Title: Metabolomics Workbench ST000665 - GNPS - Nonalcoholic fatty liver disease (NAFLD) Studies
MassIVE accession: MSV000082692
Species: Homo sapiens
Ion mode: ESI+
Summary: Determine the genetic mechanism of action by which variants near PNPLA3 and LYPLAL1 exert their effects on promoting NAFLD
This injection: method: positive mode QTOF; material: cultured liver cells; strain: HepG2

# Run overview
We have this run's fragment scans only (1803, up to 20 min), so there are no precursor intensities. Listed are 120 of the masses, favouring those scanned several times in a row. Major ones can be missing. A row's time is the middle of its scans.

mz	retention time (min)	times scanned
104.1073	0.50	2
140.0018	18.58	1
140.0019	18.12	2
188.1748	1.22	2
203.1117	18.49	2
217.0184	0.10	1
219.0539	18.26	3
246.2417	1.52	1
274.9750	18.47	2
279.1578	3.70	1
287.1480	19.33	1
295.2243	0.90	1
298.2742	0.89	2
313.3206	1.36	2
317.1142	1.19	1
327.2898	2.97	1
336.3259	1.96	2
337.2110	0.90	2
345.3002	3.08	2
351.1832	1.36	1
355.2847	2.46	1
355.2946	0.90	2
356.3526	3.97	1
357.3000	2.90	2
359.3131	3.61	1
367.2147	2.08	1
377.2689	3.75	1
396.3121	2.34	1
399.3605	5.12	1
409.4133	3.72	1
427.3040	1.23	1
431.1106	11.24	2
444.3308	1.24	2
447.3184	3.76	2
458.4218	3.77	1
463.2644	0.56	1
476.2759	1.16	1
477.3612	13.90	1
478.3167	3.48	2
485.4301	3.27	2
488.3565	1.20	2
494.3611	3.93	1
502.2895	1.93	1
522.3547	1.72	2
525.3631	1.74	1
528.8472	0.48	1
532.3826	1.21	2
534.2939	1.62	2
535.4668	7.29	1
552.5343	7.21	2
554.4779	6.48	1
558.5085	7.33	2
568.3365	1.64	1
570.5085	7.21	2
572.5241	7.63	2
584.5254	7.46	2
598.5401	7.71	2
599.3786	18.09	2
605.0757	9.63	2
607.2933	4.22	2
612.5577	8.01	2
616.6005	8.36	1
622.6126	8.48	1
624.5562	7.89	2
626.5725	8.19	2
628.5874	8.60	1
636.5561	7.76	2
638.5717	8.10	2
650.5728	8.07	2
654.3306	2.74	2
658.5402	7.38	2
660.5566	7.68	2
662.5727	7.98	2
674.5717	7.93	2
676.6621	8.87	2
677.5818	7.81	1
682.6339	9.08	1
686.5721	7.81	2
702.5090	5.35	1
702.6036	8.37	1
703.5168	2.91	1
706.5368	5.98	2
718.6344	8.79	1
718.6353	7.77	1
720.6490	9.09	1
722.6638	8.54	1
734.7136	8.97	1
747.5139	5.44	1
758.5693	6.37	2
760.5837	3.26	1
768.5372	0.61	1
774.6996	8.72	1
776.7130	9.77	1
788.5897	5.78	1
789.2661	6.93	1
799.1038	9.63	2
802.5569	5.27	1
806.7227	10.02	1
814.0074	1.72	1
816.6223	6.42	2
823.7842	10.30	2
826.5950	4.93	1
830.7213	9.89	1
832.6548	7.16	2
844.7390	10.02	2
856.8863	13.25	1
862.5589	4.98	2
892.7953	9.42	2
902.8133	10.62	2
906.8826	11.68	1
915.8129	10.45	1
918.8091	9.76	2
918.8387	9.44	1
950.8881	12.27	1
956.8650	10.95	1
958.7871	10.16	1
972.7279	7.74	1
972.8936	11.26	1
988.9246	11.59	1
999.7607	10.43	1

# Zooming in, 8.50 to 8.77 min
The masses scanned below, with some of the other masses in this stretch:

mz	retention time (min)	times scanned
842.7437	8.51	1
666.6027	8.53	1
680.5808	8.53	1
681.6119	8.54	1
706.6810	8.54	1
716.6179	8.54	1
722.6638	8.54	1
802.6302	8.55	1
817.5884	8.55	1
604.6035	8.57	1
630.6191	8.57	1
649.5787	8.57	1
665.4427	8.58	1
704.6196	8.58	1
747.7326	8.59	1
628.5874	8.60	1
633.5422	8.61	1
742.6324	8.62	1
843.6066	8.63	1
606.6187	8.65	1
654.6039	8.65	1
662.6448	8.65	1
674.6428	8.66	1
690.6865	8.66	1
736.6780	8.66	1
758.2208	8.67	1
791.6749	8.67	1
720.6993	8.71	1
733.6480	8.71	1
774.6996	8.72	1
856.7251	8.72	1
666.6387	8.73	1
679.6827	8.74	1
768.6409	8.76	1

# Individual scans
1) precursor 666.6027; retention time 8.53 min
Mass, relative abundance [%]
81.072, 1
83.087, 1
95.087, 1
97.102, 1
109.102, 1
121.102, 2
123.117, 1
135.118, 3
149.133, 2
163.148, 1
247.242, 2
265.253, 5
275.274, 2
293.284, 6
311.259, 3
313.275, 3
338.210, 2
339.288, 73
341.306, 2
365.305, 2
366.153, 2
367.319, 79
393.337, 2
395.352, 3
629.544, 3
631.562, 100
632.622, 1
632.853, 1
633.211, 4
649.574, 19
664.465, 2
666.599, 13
The fragments point to diacylglycerol: DG 18:1_20:1, C41H76O5, [M+NH4]+.
Peak formulas, by exact mass: m/z 265.253 C18H33O+; m/z 293.284 C20H37O+; m/z 339.288 C21H39O3+; m/z 367.319 C23H43O3+; m/z 649.574 C41H77O5+ loss of NH3; m/z 666.599 C41H80NO5+ (precursor)

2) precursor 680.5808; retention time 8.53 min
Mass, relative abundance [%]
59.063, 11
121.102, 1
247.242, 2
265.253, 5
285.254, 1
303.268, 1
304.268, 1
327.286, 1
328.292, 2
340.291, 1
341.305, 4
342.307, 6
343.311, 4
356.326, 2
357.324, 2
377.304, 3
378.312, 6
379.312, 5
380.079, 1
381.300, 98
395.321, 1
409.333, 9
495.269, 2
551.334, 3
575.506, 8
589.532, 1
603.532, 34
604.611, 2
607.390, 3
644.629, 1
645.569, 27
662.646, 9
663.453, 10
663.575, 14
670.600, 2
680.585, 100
Ion formula C41H78NO6+; adduct and structure open. Likely class: Glycerolipids.
Peak formulas, by exact mass: m/z 265.253 C18H33O+; m/z 341.305 C21H41O3+; m/z 381.300 C23H41O4+; m/z 409.333 C25H45O4+; m/z 575.506 C37H67O4+ loss of C4H11NO2; m/z 603.532 C39H71O4+ loss of C2H7NO2; m/z 645.569 C41H75NO4+•; m/z 680.585 C41H78NO6+ (precursor)

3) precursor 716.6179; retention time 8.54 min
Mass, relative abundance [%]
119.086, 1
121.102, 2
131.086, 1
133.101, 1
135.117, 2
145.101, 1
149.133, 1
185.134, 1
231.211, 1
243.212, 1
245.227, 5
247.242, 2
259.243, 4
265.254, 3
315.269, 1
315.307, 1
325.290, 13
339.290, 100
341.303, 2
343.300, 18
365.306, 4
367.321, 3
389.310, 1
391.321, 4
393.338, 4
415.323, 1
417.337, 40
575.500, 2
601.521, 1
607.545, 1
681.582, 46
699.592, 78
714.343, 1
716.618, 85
diacylglycerol; DG 18:1_24:4; C45H78O5; [M+NH4]+.
Peak formulas, by exact mass: m/z 245.227 C18H29+; m/z 325.290 C24H37+; m/z 339.290 C21H39O3+; m/z 343.300 C24H39O+; m/z 391.321 C25H43O3+; m/z 393.338 C25H45O3+; m/z 417.337 C27H45O3+; m/z 681.582 C45H77O4+ loss of H2O + NH3; m/z 699.592 C45H79O5+ loss of NH3; m/z 716.618 C45H82NO5+ (precursor)

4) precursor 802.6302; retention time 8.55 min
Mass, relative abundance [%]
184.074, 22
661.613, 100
Ion formula C45H89NO8P+; adduct and structure open. Likely class: Glycerophospholipids.
Peak formulas, by exact mass: m/z 184.074 C5H15NO4P+; m/z 661.613 C43H81O4+ loss of C2H8NO4P

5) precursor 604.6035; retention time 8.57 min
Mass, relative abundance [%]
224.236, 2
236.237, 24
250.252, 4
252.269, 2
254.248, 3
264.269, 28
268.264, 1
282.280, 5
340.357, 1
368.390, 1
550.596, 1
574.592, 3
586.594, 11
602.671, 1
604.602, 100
Cer 40:1;O2, C40H79NO3, [M+H-H2O]+; ceramide by its class-specific fragments.
Peak formulas, by exact mass: m/z 236.237 C16H30N+; m/z 250.252 C17H32N+; m/z 252.269 C17H34N+; m/z 254.248 C16H32NO+; m/z 264.269 C18H34N+; m/z 282.280 C18H36NO+; m/z 574.592 C39H76NO+ loss of CH2O; m/z 586.594 C40H76NO+ loss of H2O; m/z 604.602 C40H78NO2+ (precursor)

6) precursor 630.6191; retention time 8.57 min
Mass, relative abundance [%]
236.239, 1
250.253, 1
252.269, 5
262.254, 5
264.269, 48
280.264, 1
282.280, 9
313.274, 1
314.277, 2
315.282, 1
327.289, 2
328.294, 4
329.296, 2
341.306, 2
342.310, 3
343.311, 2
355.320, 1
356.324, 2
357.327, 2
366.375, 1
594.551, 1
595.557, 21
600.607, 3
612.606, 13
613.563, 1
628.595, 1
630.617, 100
Ion formula C42H80NO2+; adduct and structure open. Likely class: Sphingolipids.
Peak formulas, by exact mass: m/z 252.269 C17H34N+; m/z 262.254 C18H32N+; m/z 264.269 C18H34N+; m/z 282.280 C18H36NO+; m/z 600.607 C41H78NO+ loss of CH2O; m/z 612.606 C42H78NO+ loss of H2O; m/z 630.617 C42H80NO2+ (precursor)

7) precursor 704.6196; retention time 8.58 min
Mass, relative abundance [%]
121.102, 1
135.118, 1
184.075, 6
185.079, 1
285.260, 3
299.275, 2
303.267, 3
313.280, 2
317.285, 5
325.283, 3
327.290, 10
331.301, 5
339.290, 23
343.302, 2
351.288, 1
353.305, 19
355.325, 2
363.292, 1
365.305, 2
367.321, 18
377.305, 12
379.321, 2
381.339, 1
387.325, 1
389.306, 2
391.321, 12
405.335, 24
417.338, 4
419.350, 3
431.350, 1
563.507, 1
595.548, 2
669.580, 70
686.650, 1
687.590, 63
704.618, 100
Fragments are those of a diacylglycerol. Mass fits DG 41:4, C44H78O5, as [M+NH4]+.
Peak formulas, by exact mass: m/z 303.267 C21H35O+; m/z 317.285 C22H37O+; m/z 327.290 C20H39O3+; m/z 331.301 C23H39O+; m/z 339.290 C21H39O3+; m/z 353.305 C22H41O3+; m/z 367.321 C23H43O3+; m/z 377.305 C24H41O3+; m/z 391.321 C25H43O3+; m/z 405.335 C26H45O3+; m/z 417.338 C27H45O3+; m/z 669.580 C44H77O4+ loss of H2O + NH3; m/z 687.590 C44H79O5+ loss of NH3; m/z 704.618 C44H82NO5+ (precursor)

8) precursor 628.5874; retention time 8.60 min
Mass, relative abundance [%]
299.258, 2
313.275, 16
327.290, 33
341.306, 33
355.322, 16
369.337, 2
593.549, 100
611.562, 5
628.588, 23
Fragments are those of a diacylglycerol. Mass fits DG 35:0, C38H74O5, as [M+NH4]+. Sum composition; the individual chains are not resolved.
Peak formulas, by exact mass: m/z 313.275 C19H37O3+; m/z 327.290 C20H39O3+; m/z 341.306 C21H41O3+; m/z 355.322 C22H43O3+; m/z 593.549 C38H73O4+ loss of H2O + NH3; m/z 611.562 C38H75O5+ loss of NH3; m/z 628.588 C38H78NO5+ (precursor)

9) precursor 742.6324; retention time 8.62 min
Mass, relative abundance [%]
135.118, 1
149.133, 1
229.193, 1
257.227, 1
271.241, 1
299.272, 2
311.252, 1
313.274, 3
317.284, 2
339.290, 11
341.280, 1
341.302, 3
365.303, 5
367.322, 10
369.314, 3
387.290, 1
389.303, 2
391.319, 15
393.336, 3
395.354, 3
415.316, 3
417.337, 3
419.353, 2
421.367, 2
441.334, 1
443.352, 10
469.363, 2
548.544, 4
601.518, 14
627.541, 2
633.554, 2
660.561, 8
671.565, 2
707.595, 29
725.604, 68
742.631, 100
Ion formula C47H84NO5+; adduct and structure open. Likely class: Glycerolipids.
Peak formulas, by exact mass: m/z 313.274 C19H37O3+; m/z 339.290 C21H39O3+; m/z 365.303 C23H41O3+; m/z 367.322 C23H43O3+; m/z 369.314 C26H41O+; m/z 391.319 C25H43O3+; m/z 395.354 C25H47O3+; m/z 417.337 C27H45O3+; m/z 443.352 C29H47O3+; m/z 548.544 C36H70NO2+ loss of C11H14O3; m/z 601.518 C39H69O4+ loss of C8H15NO; m/z 660.561 C41H74NO5+ loss of C6H10; m/z 707.595 C47H79O4+ loss of H2O + NH3; m/z 742.631 C47H84NO5+ (precursor)

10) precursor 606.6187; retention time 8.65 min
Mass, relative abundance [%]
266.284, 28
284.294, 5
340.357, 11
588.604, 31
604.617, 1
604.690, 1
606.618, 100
Ion formula C40H80NO2+; adduct and structure open. Likely class: Sphingolipids.
Peak formulas, by exact mass: m/z 266.284 C18H36N+; m/z 284.294 C18H38NO+; m/z 340.357 C22H46NO+; m/z 606.618 C40H80NO2+ (precursor)
Candidates for C40H79NO2 [M+H]+, with the chance of each: N-[(E,2S,3R)-3-hydroxyoctadec-4-en-2-yl]docosanamide, CCCCCCCCCCCCCC=CC(O)C(C)NC(=O)CCCCCCCCCCCCCCCCCCCCC (43%); CCCCCCCCCCCCCC=CC(O)CCNC(=O)CCCCCCCCCCCCCCCCCCCCC (in silico) (3%); CCCCCCCCCCCCCC=CCC(CO)NC(=O)CCCCCCCCCCCCCCCCCCCCC (in silico) (3%); something else (51%)

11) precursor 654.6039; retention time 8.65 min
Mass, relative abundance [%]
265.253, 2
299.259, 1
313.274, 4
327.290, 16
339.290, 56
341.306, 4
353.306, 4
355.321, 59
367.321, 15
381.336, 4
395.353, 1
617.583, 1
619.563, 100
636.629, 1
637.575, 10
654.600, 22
diacylglycerol; DG 18:1_19:0; C40H76O5; [M+NH4]+.
Peak formulas, by exact mass: m/z 327.290 C20H39O3+; m/z 339.290 C21H39O3+; m/z 355.321 C22H43O3+; m/z 367.321 C23H43O3+; m/z 619.563 C40H75O4+ loss of H2O + NH3; m/z 637.575 C40H77O5+ loss of NH3; m/z 654.600 C40H80NO5+ (precursor)

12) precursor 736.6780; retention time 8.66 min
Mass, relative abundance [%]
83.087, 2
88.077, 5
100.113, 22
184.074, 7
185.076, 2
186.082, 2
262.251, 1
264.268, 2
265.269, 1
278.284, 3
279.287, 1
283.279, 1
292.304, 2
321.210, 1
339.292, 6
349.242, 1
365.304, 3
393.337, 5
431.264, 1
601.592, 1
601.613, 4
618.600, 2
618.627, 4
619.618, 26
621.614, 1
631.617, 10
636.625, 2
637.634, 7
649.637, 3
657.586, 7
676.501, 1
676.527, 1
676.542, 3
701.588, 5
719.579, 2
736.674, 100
Small ions: 100.113 C6H14N+, 83.087 C6H11+.

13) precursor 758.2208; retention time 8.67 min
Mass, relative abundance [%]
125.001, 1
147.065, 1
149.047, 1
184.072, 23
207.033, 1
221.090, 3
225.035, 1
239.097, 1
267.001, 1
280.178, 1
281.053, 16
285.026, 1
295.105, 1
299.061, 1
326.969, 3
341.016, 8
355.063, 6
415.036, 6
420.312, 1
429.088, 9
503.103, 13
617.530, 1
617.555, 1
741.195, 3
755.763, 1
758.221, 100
Reads as siloxane background ion.

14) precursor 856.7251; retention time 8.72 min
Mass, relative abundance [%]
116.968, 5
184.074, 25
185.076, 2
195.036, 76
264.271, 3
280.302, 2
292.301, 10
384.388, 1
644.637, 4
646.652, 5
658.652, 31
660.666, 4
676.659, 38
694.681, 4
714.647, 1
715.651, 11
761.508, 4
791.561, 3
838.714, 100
[M+H]+ of HexCer 44:1;O3, C50H97NO9.
Peak formulas, by exact mass: m/z 292.301 C20H38N+; m/z 646.652 C43H84NO2+; m/z 658.652 C44H84NO2+ loss of C6H14O7; m/z 660.666 C44H86NO2+ loss of C6H12O7; m/z 676.659 C44H86NO3+ loss of C6H12O6; m/z 838.714 C50H96NO8+ loss of H2O

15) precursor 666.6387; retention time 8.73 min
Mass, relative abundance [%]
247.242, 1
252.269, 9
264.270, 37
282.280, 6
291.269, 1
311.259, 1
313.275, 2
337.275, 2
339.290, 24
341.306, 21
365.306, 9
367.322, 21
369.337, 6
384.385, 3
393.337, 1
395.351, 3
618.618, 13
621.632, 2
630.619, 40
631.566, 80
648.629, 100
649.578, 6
[M+H]+ of Cer 42:1;O3, C42H83NO4.
Peak formulas, by exact mass: m/z 252.269 C17H34N+; m/z 264.270 C18H34N+; m/z 282.280 C18H36NO+; m/z 339.290 C21H39O3+; m/z 341.306 C21H41O3+; m/z 365.306 C23H41O3+; m/z 367.322 C23H43O3+; m/z 369.337 C23H45O3+; m/z 618.618 C41H80NO2+ loss of CH4O2; m/z 630.619 C42H80NO2+ loss of 2 H2O; m/z 648.629 C42H82NO3+ loss of H2O

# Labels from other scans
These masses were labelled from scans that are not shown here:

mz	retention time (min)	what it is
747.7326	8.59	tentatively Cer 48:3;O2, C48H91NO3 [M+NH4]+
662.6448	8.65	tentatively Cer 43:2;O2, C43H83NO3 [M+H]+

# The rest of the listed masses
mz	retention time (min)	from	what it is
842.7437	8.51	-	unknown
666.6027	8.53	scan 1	DG 18:1_20:1, C41H76O5 [M+NH4]+
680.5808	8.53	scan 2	C41H78NO6+
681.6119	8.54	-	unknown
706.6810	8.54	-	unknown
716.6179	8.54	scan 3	DG 18:1_24:4, C45H78O5 [M+NH4]+
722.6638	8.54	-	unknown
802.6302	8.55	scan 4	C45H89NO8P+
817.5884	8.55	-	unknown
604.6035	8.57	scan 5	Cer 40:1;O2, C40H79NO3 [M+H-H2O]+
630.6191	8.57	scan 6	C42H80NO2+
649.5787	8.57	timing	probably [M+H]+ of the molecule that gives 666.6027 (DG 18:1_20:1)
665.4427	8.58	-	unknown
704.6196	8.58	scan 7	DG 41:4, C44H78O5 [M+NH4]+
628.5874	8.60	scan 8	DG 35:0, C38H74O5 [M+NH4]+
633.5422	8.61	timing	probably [M+Na]+ of the molecule that gives 628.5874 (DG 35:0)
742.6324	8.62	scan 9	C47H84NO5+
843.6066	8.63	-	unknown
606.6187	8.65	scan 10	C40H80NO2+
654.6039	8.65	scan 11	DG 18:1_19:0, C40H76O5 [M+NH4]+
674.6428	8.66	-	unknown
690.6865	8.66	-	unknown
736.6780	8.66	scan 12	unknown
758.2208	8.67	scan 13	probably a siloxane background ion
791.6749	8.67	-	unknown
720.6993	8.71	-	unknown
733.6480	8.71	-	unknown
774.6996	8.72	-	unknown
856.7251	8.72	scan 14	HexCer 44:1;O3, C50H97NO9 [M+H]+
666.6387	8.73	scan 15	Cer 42:1;O3, C42H83NO4 [M+H]+
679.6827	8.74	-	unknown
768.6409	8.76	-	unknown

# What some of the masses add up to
- At 8.53 min, 2 masses probably come from one molecule, DG 18:1_20:1 (C41H76O5): 666.6027 [M+NH4]+ and 649.5787 [M+H]+.
- At 8.60 min, 2 masses probably come from one molecule, DG 35:0 (C38H74O5): 628.5874 [M+NH4]+ and 633.5422 [M+Na]+.